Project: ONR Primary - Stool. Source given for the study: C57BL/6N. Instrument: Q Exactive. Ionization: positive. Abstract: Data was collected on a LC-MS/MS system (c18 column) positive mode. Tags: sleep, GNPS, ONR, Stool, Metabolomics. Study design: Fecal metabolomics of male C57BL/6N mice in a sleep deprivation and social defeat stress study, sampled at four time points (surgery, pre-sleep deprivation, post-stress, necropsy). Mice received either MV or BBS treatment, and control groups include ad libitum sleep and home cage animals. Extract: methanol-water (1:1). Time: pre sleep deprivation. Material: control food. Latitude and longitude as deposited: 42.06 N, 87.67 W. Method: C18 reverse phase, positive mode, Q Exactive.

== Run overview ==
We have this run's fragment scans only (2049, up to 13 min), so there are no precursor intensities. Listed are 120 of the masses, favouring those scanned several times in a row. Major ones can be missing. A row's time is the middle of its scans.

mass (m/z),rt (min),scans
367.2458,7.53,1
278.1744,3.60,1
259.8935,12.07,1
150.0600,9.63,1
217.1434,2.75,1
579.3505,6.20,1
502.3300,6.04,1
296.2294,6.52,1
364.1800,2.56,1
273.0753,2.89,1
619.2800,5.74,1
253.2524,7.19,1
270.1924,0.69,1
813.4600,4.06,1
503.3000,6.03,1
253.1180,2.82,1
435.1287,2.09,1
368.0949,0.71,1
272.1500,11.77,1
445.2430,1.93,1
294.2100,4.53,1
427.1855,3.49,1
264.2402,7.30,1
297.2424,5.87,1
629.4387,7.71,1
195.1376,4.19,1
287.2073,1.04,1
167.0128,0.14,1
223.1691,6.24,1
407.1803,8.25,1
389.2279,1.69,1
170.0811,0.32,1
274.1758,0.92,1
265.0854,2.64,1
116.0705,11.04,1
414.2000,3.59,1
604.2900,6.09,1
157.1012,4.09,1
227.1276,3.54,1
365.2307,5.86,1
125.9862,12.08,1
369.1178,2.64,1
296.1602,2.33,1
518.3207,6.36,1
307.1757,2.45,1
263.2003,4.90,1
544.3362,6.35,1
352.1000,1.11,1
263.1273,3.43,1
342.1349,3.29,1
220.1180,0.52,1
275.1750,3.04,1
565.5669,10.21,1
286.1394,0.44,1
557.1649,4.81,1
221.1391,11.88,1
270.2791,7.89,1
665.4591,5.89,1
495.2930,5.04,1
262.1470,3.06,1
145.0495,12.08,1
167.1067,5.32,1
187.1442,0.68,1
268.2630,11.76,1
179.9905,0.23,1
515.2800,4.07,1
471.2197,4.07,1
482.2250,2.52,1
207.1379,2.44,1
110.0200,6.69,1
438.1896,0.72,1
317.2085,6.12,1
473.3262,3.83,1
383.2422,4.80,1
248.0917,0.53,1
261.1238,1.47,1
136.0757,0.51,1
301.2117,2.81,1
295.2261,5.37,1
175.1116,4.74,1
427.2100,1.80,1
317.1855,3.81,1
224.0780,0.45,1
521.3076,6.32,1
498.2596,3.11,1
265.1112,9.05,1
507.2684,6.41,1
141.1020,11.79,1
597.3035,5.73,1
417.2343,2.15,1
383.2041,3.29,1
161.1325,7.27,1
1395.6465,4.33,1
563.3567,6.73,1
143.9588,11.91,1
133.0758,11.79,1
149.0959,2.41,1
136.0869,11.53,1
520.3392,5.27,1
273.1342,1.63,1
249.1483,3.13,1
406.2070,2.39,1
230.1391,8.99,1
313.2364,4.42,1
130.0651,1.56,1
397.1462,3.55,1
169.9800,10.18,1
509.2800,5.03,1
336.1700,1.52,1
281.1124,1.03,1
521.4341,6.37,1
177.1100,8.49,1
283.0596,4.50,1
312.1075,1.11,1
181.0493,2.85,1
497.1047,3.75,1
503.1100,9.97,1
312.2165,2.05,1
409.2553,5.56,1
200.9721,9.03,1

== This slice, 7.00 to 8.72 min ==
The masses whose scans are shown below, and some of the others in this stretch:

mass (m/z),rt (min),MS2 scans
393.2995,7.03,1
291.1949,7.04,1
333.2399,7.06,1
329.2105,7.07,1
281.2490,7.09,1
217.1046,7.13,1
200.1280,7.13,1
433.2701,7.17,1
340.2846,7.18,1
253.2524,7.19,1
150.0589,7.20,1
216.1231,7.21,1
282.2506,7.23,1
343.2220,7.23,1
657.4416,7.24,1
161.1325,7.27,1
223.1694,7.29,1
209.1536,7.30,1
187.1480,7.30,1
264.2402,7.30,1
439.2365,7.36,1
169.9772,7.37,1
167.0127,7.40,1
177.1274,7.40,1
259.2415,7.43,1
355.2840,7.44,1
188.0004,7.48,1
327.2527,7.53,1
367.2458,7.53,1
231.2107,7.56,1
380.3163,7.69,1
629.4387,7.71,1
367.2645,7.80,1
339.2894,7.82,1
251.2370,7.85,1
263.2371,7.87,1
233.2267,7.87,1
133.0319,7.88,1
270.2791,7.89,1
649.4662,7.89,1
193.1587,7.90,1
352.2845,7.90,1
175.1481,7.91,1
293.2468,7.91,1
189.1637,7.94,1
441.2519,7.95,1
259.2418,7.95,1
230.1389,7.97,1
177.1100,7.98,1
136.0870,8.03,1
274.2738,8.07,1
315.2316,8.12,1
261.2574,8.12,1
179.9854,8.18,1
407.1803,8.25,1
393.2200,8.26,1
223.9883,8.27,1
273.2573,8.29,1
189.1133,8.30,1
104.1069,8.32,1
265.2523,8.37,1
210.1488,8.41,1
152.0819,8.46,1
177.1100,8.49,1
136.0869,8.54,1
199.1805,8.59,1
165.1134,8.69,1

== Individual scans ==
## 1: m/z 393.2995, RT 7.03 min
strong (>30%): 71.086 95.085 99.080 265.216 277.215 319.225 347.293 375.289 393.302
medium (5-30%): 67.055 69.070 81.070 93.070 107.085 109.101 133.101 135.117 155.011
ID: The ion is C24H41O4+. (p = 0.99).
Peak assignments: 67.055 = C5H7+ | 69.070 = C5H9+ | 71.086 = C5H11+ | 81.070 = C6H9+ | 93.070 = C7H9+ | 95.085 = C7H11+ | 99.080 = C6H11O+ | 107.085 = C8H11+ | 109.101 = C8H13+ | 133.101 = C10H13+ | 135.117 = C10H15+ | 265.216 = C17H29O2+ | 277.215 = C18H29O2+ | 347.293 = C23H39O2+ | 375.289 = C24H39O3+ | 393.302 = C24H41O4+ precursor

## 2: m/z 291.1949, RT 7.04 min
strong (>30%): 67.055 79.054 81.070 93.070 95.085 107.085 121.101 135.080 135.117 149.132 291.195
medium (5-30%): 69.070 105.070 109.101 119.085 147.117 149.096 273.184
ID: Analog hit: FA 18:4 | [M+H]+ | delta +13.9793 | +O -H2. (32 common, 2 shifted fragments) That gives C18H26O3 ([M+H]+). Likely change: CH2 oxidized to a carbonyl. The formula is firmer than the structure.
Peak assignments: 67.055 = C5H7+ | 69.070 = C5H9+ | 79.054 = C6H7+ | 81.070 = C6H9+ | 93.070 = C7H9+ | 95.085 = C7H11+ | 105.070 = C8H9+ | 107.085 = C8H11+ | 109.101 = C8H13+ | 119.085 = C9H11+ | 121.101 = C9H13+ | 135.080 = C9H11O+ | 135.117 = C10H15+ | 147.117 = C11H15+ | 149.096 = C10H13O+ | 149.132 = C11H17+ | 273.184 = C18H25O2+ | 291.195 = C18H27O3+ precursor

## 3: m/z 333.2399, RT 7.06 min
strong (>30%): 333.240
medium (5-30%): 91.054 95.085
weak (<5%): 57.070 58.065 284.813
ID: The ion is C19H34NaO3+. Another ion of the same compound would help confirm this. (p = 0.98).
Peak assignments: 57.070 = C4H9+ | 91.054 = C7H7+ | 95.085 = C7H11+ | 333.240 = C19H34NaO3+ precursor

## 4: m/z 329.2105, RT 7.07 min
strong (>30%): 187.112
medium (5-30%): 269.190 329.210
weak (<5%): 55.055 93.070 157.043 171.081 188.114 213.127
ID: The ion is C21H29O3+. (p = 1.00). Class: Prenol lipids.
Peak assignments: 93.070 = C7H9+ | 187.112 = C13H15O+ | 213.127 = C15H17O+ | 269.190 = C19H25O+ | 329.210 = C21H29O3+ precursor

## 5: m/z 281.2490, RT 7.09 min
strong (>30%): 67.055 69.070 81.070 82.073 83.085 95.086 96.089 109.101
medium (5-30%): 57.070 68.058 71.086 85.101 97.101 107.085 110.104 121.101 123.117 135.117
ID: Small ions: 135.117 C10H15+, 123.117 C9H15+, 121.101 C9H13+, 109.101 C8H13+, 107.085 C8H11+, 97.101 C7H13+, 95.086 C7H11+, 85.101 C6H13+, 83.085 C6H11+, 81.070 C6H9+, 71.086 C5H11+, 69.070 C5H9+, 67.055 C5H7+, 57.070 C4H9+.

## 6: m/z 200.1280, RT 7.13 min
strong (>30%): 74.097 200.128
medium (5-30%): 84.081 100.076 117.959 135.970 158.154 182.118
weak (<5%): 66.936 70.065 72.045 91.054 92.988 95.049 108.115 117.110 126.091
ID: The ion is C10H18NO3+. (p = 1.00).
Peak assignments: 70.065 = C4H8N+ | 72.045 = C3H6NO+ | 74.097 = C4H12N+ | 84.081 = C5H10N+ | 91.054 = C7H7+ | 95.049 = C6H7O+ | 100.076 = C5H10NO+ | 126.091 = C7H12NO+ | 182.118 = C10H16NO2+ | 200.128 = C10H18NO3+ precursor

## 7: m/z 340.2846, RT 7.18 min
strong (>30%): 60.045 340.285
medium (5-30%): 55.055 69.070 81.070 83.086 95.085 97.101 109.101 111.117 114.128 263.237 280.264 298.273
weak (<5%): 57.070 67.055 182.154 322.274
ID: C20H38NO3+; most likely C20H37NO3 as [M+H]+. No structure assigned. (p = 0.78).
Peak assignments: 55.055 = C4H7+ | 57.070 = C4H9+ | 60.045 = C2H6NO+ | 67.055 = C5H7+ | 69.070 = C5H9+ | 81.070 = C6H9+ | 83.086 = C6H11+ | 95.085 = C7H11+ | 97.101 = C7H13+ | 109.101 = C8H13+ | 111.117 = C8H15+ | 114.128 = C7H16N+ | 182.154 = C11H20NO+ | 263.237 = C18H31O+ | 280.264 = C18H34NO+ | 298.273 = C18H36NO2+ | 322.274 = C20H36NO2+ | 340.285 = C20H38NO3+ precursor

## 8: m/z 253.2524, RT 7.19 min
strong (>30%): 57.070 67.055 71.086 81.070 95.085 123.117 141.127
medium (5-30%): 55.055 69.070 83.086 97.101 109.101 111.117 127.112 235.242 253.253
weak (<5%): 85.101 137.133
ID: The ion is C17H33O+. (p = 1.00). Class: Fatty Acyls.
Peak assignments: 55.055 = C4H7+ | 57.070 = C4H9+ | 67.055 = C5H7+ | 69.070 = C5H9+ | 71.086 = C5H11+ | 81.070 = C6H9+ | 83.086 = C6H11+ | 85.101 = C6H13+ | 95.085 = C7H11+ | 97.101 = C7H13+ | 109.101 = C8H13+ | 111.117 = C8H15+ | 123.117 = C9H15+ | 127.112 = C8H15O+ | 137.133 = C10H17+ | 141.127 = C9H17O+ | 235.242 = C17H31+ | 253.253 = C17H33O+ precursor

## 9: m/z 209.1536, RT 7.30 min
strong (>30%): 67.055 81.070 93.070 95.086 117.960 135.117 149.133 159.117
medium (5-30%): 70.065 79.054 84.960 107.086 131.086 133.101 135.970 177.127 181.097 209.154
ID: Neutral losses: CH4O to 177.127, C2H4O2 to 149.133. Small ions: 149.133 C11H17+, 135.117 C10H15+, 133.101 C10H13+, 107.086 C8H11+, 95.086 C7H11+, 93.070 C7H9+, 81.070 C6H9+, 79.054 C6H7+, 67.055 C5H7+.

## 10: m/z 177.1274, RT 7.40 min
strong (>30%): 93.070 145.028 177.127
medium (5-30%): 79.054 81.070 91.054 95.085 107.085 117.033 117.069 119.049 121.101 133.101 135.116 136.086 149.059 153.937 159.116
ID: Tentative composition C12H17O+. This spectrum alone may not be enough to confirm it. (p = 0.72).
Peak assignments: 79.054 = C6H7+ | 81.070 = C6H9+ | 91.054 = C7H7+ | 93.070 = C7H9+ | 95.085 = C7H11+ | 107.085 = C8H11+ | 117.069 = C9H9+ | 119.049 = C8H7O+ | 121.101 = C9H13+ | 133.101 = C10H13+ | 135.116 = C10H15+ | 159.116 = C12H15+ | 177.127 = C12H17O+ precursor

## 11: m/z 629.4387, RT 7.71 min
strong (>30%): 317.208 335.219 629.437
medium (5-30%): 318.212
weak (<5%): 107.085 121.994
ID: C36H62NaO7+; most likely C36H62O7 as [M+Na]+. No structure assigned. (p = 0.87).
Peak assignments: 317.208 = C18H30NaO3+ | 335.219 = C18H32NaO4+ | 629.437 = C36H62NaO7+ precursor

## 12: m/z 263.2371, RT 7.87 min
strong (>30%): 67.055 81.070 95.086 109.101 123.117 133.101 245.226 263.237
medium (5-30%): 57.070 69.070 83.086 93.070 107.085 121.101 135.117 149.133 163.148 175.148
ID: The ion is C18H31O+. (p = 1.00).
Peak assignments: 57.070 = C4H9+ | 67.055 = C5H7+ | 69.070 = C5H9+ | 81.070 = C6H9+ | 83.086 = C6H11+ | 93.070 = C7H9+ | 95.086 = C7H11+ | 107.085 = C8H11+ | 109.101 = C8H13+ | 121.101 = C9H13+ | 123.117 = C9H15+ | 133.101 = C10H13+ | 135.117 = C10H15+ | 149.133 = C11H17+ | 163.148 = C12H19+ | 175.148 = C13H19+ | 245.226 = C18H29+ | 263.237 = C18H31O+ precursor

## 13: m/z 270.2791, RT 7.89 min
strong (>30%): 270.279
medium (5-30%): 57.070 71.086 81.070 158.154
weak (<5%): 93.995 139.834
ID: C17H36NO+; most likely C17H35NO as [M+H]+. No structure assigned. (p = 0.96).
Peak assignments: 57.070 = C4H9+ | 71.086 = C5H11+ | 81.070 = C6H9+ | 158.154 = C9H20NO+ | 270.279 = C17H36NO+ precursor
Candidates for C17H35NO [M+H]+, with the chance of each: N,N-bis(2-ethylhexyl)formamide, CCCCC(CC)CN(C=O)CC(CC)CCCC, p=0.28 | N,N-dioctylformamide, CCCCCCCCN(C=O)CCCCCCCC, p=0.06 | N-octylnonanamide, CCCCCCCCNC(=O)CCCCCCCC, p=0.04 | not listed, p=0.62

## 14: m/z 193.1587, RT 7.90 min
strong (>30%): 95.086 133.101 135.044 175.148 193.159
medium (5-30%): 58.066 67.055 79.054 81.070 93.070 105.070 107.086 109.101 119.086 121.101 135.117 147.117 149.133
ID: The ion is C13H21O+. (p = 1.00).
Peak assignments: 67.055 = C5H7+ | 79.054 = C6H7+ | 81.070 = C6H9+ | 93.070 = C7H9+ | 95.086 = C7H11+ | 105.070 = C8H9+ | 107.086 = C8H11+ | 109.101 = C8H13+ | 119.086 = C9H11+ | 121.101 = C9H13+ | 133.101 = C10H13+ | 135.117 = C10H15+ | 147.117 = C11H15+ | 149.133 = C11H17+ | 175.148 = C13H19+ | 193.159 = C13H21O+ precursor

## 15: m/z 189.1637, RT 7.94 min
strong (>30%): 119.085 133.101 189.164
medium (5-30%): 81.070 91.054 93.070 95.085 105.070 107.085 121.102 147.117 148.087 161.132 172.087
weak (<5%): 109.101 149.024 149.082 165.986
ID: The ion is C14H21+. (p = 1.00).
Peak assignments: 81.070 = C6H9+ | 91.054 = C7H7+ | 93.070 = C7H9+ | 95.085 = C7H11+ | 105.070 = C8H9+ | 107.085 = C8H11+ | 109.101 = C8H13+ | 119.085 = C9H11+ | 121.102 = C9H13+ | 133.101 = C10H13+ | 147.117 = C11H15+ | 161.132 = C12H17+ | 189.164 = C14H21+ precursor
Candidates for C14H22O [M+H-H2O]+, with the chance of each: C=C(C)C1CCC2(C)CCC(O)C=C2C1, p=0.09 | CC1(O)CCC2C=CCC3C(C21)C3(C)C (in silico), p=0.03 | CC1=CC2(C=CC(C)O2)C(C(C)C)CC1, p=0.03 | not listed, p=0.85

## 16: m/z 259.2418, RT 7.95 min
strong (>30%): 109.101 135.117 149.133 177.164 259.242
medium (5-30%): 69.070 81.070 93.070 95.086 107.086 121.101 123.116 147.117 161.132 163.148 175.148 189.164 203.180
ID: The ion is C19H31+. (p = 1.00).
Peak assignments: 69.070 = C5H9+ | 81.070 = C6H9+ | 93.070 = C7H9+ | 95.086 = C7H11+ | 107.086 = C8H11+ | 109.101 = C8H13+ | 121.101 = C9H13+ | 123.116 = C9H15+ | 135.117 = C10H15+ | 147.117 = C11H15+ | 149.133 = C11H17+ | 161.132 = C12H17+ | 163.148 = C12H19+ | 175.148 = C13H19+ | 177.164 = C13H21+ | 189.164 = C14H21+ | 203.180 = C15H23+ | 259.242 = C19H31+ precursor

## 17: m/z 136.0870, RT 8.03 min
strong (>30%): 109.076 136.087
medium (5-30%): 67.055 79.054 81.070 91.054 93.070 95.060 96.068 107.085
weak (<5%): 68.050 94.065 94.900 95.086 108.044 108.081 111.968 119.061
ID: The ion is C7H10N3+. (p = 1.00).
Peak assignments: 67.055 = C5H7+ | 79.054 = C6H7+ | 81.070 = C6H9+ | 94.065 = C6H8N+ | 95.060 = C5H7N2+ | 109.076 = C6H9N2+ | 119.061 = C7H7N2+ | 136.087 = C7H10N3+ precursor

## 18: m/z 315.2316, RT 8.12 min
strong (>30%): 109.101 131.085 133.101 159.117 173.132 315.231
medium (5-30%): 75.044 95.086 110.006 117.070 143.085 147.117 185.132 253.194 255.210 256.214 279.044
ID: The ion is C21H31O2+. (p = 1.00).
Peak assignments: 75.044 = C3H7O2+ | 95.086 = C7H11+ | 109.101 = C8H13+ | 117.070 = C9H9+ | 131.085 = C10H11+ | 133.101 = C10H13+ | 143.085 = C11H11+ | 147.117 = C11H15+ | 159.117 = C12H15+ | 173.132 = C13H17+ | 185.132 = C14H17+ | 253.194 = C19H25+ | 255.210 = C19H27+ | 315.231 = C21H31O2+ precursor

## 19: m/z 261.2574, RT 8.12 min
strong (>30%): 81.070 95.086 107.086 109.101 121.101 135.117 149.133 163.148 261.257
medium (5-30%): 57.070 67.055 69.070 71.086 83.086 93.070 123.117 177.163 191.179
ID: Tentative composition C19H33+. (p = 0.76).
Peak assignments: 57.070 = C4H9+ | 67.055 = C5H7+ | 69.070 = C5H9+ | 71.086 = C5H11+ | 81.070 = C6H9+ | 83.086 = C6H11+ | 93.070 = C7H9+ | 95.086 = C7H11+ | 107.086 = C8H11+ | 109.101 = C8H13+ | 121.101 = C9H13+ | 123.117 = C9H15+ | 135.117 = C10H15+ | 149.133 = C11H17+ | 163.148 = C12H19+ | 177.163 = C13H21+ | 191.179 = C14H23+ | 261.257 = C19H33+ precursor

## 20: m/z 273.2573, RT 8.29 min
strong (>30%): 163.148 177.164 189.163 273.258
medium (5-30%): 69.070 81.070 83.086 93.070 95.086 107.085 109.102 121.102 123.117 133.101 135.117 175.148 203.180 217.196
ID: The ion is C20H33+. (p = 1.00).
Peak assignments: 69.070 = C5H9+ | 81.070 = C6H9+ | 83.086 = C6H11+ | 93.070 = C7H9+ | 95.086 = C7H11+ | 107.085 = C8H11+ | 109.102 = C8H13+ | 121.102 = C9H13+ | 123.117 = C9H15+ | 133.101 = C10H13+ | 135.117 = C10H15+ | 163.148 = C12H19+ | 175.148 = C13H19+ | 177.164 = C13H21+ | 189.163 = C14H21+ | 203.180 = C15H23+ | 273.258 = C20H33+ precursor

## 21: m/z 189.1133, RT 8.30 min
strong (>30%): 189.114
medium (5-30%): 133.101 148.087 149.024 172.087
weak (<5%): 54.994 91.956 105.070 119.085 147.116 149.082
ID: The ion is C10H13N4+. (p = 1.00).
Peak assignments: 105.070 = C8H9+ | 148.087 = C8H10N3+ | 149.082 = C7H9N4+ | 172.087 = C10H10N3+ | 189.114 = C10H13N4+ precursor

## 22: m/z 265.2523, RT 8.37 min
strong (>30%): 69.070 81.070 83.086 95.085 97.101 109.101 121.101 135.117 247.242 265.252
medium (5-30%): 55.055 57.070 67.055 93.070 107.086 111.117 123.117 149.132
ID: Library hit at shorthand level: FA 18:1 | C18H34O2 | [M+H-H2O]+. The chain is known only by its carbons and double bonds.
Peak assignments: 55.055 = C4H7+ | 57.070 = C4H9+ | 67.055 = C5H7+ | 69.070 = C5H9+ | 81.070 = C6H9+ | 83.086 = C6H11+ | 93.070 = C7H9+ | 95.085 = C7H11+ | 97.101 = C7H13+ | 107.086 = C8H11+ | 109.101 = C8H13+ | 111.117 = C8H15+ | 121.101 = C9H13+ | 123.117 = C9H15+ | 135.117 = C10H15+ | 149.132 = C11H17+ | 247.242 = C18H31+ | 265.252 = C18H33O+ precursor

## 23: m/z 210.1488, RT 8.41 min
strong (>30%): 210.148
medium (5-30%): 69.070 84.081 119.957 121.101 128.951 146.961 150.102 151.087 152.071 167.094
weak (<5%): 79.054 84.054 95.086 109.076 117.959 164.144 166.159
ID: The ion is C12H20NO2+. (p = 0.93).
Peak assignments: 69.070 = C5H9+ | 79.054 = C6H7+ | 84.081 = C5H10N+ | 95.086 = C7H11+ | 121.101 = C9H13+ | 152.071 = C8H10NO2+ | 164.144 = C11H18N+ | 166.159 = C11H20N+ | 167.094 = C9H13NO2+• | 210.148 = C12H20NO2+ precursor

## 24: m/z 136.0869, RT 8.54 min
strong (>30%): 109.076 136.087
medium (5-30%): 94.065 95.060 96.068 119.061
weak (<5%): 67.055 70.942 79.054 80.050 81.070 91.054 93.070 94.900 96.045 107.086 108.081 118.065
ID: The ion is C7H10N3+. (p = 1.00).
Peak assignments: 67.055 = C5H7+ | 79.054 = C6H7+ | 81.070 = C6H9+ | 94.065 = C6H8N+ | 95.060 = C5H7N2+ | 109.076 = C6H9N2+ | 119.061 = C7H7N2+ | 136.087 = C7H10N3+ precursor

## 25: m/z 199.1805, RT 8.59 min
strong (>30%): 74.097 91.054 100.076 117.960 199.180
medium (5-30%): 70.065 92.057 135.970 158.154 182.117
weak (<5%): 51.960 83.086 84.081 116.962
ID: C11H23N2O+; most likely C11H22N2O as [M+H]+. No structure assigned. (p = 0.94).
Peak assignments: 70.065 = C4H8N+ | 74.097 = C4H12N+ | 83.086 = C6H11+ | 84.081 = C5H10N+ | 91.054 = C7H7+ | 100.076 = C5H10NO+ | 158.154 = C9H20NO+ | 199.180 = C11H23N2O+ precursor
Candidates for C11H22N2O [M+H]+, with the chance of each: 3-cyclohexyl-1,1-diethylurea, CCN(CC)C(=O)NC1CCCCC1, p=0.38 | not listed, p=0.62

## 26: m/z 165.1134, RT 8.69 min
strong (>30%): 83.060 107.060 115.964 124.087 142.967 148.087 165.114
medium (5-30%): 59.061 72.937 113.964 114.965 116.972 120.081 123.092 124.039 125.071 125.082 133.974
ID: The ion is C8H13N4+. (p = 1.00).
Peak assignments: 59.061 = C2H7N2+ | 83.060 = C4H7N2+ | 107.060 = C6H7N2+ | 123.092 = C7H11N2+ | 124.087 = C6H10N3+ | 125.082 = C5H9N4+ | 148.087 = C8H10N3+ | 165.114 = C8H13N4+ precursor

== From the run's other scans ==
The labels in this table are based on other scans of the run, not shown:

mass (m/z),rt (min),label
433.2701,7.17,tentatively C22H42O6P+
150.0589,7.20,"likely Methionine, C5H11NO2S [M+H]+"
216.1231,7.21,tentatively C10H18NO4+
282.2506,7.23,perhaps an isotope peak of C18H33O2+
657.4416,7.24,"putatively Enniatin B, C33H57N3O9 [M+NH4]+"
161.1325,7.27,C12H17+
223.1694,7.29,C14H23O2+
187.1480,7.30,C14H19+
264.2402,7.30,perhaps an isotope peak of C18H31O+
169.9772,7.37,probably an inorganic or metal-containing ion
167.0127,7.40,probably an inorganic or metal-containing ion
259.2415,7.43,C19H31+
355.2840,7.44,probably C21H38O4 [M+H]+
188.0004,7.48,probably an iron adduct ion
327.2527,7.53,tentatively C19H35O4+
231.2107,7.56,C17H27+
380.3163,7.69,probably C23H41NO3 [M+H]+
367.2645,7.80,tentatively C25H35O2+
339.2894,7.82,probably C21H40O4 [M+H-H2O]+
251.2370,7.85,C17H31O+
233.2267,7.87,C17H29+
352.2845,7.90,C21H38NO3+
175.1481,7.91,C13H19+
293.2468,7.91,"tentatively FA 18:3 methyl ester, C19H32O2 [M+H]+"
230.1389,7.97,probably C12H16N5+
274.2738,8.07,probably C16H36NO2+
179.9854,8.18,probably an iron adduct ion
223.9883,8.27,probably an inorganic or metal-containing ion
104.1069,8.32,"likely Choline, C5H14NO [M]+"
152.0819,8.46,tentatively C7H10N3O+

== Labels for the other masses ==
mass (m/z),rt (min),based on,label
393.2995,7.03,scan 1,C24H41O4+
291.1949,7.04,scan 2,probably C18H26O3 [M+H]+
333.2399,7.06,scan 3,probably C19H34NaO3+
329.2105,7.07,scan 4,C21H29O3+
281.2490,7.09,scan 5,unassigned
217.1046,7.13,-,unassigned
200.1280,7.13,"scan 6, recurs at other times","C10H18NO3+ (perhaps background, or a peak's tail)"
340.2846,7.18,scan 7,probably C20H37NO3 [M+H]+
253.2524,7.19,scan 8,C17H33O+
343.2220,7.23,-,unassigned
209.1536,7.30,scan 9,unassigned
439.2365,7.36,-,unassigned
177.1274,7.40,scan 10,tentatively C12H17O+
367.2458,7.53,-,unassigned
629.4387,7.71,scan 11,probably C36H62O7 [M+Na]+
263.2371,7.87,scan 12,C18H31O+
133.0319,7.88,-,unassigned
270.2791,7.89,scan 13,probably C17H35NO [M+H]+
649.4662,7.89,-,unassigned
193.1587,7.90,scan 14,C13H21O+
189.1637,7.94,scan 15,C14H21+
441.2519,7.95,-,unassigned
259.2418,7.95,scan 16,C19H31+
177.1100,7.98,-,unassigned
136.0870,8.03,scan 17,C7H10N3+
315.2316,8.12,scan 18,C21H31O2+
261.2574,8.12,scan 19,tentatively C19H33+
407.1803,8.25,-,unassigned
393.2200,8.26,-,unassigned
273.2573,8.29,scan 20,C20H33+
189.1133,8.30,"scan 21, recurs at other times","C10H13N4+ (perhaps background, or a peak's tail)"
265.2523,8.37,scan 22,"putatively FA 18:1, C18H34O2 [M+H-H2O]+"
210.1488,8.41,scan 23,C12H20NO2+
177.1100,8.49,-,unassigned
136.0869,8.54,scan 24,C7H10N3+
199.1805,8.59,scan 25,probably C11H22N2O [M+H]+
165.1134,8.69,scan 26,C8H13N4+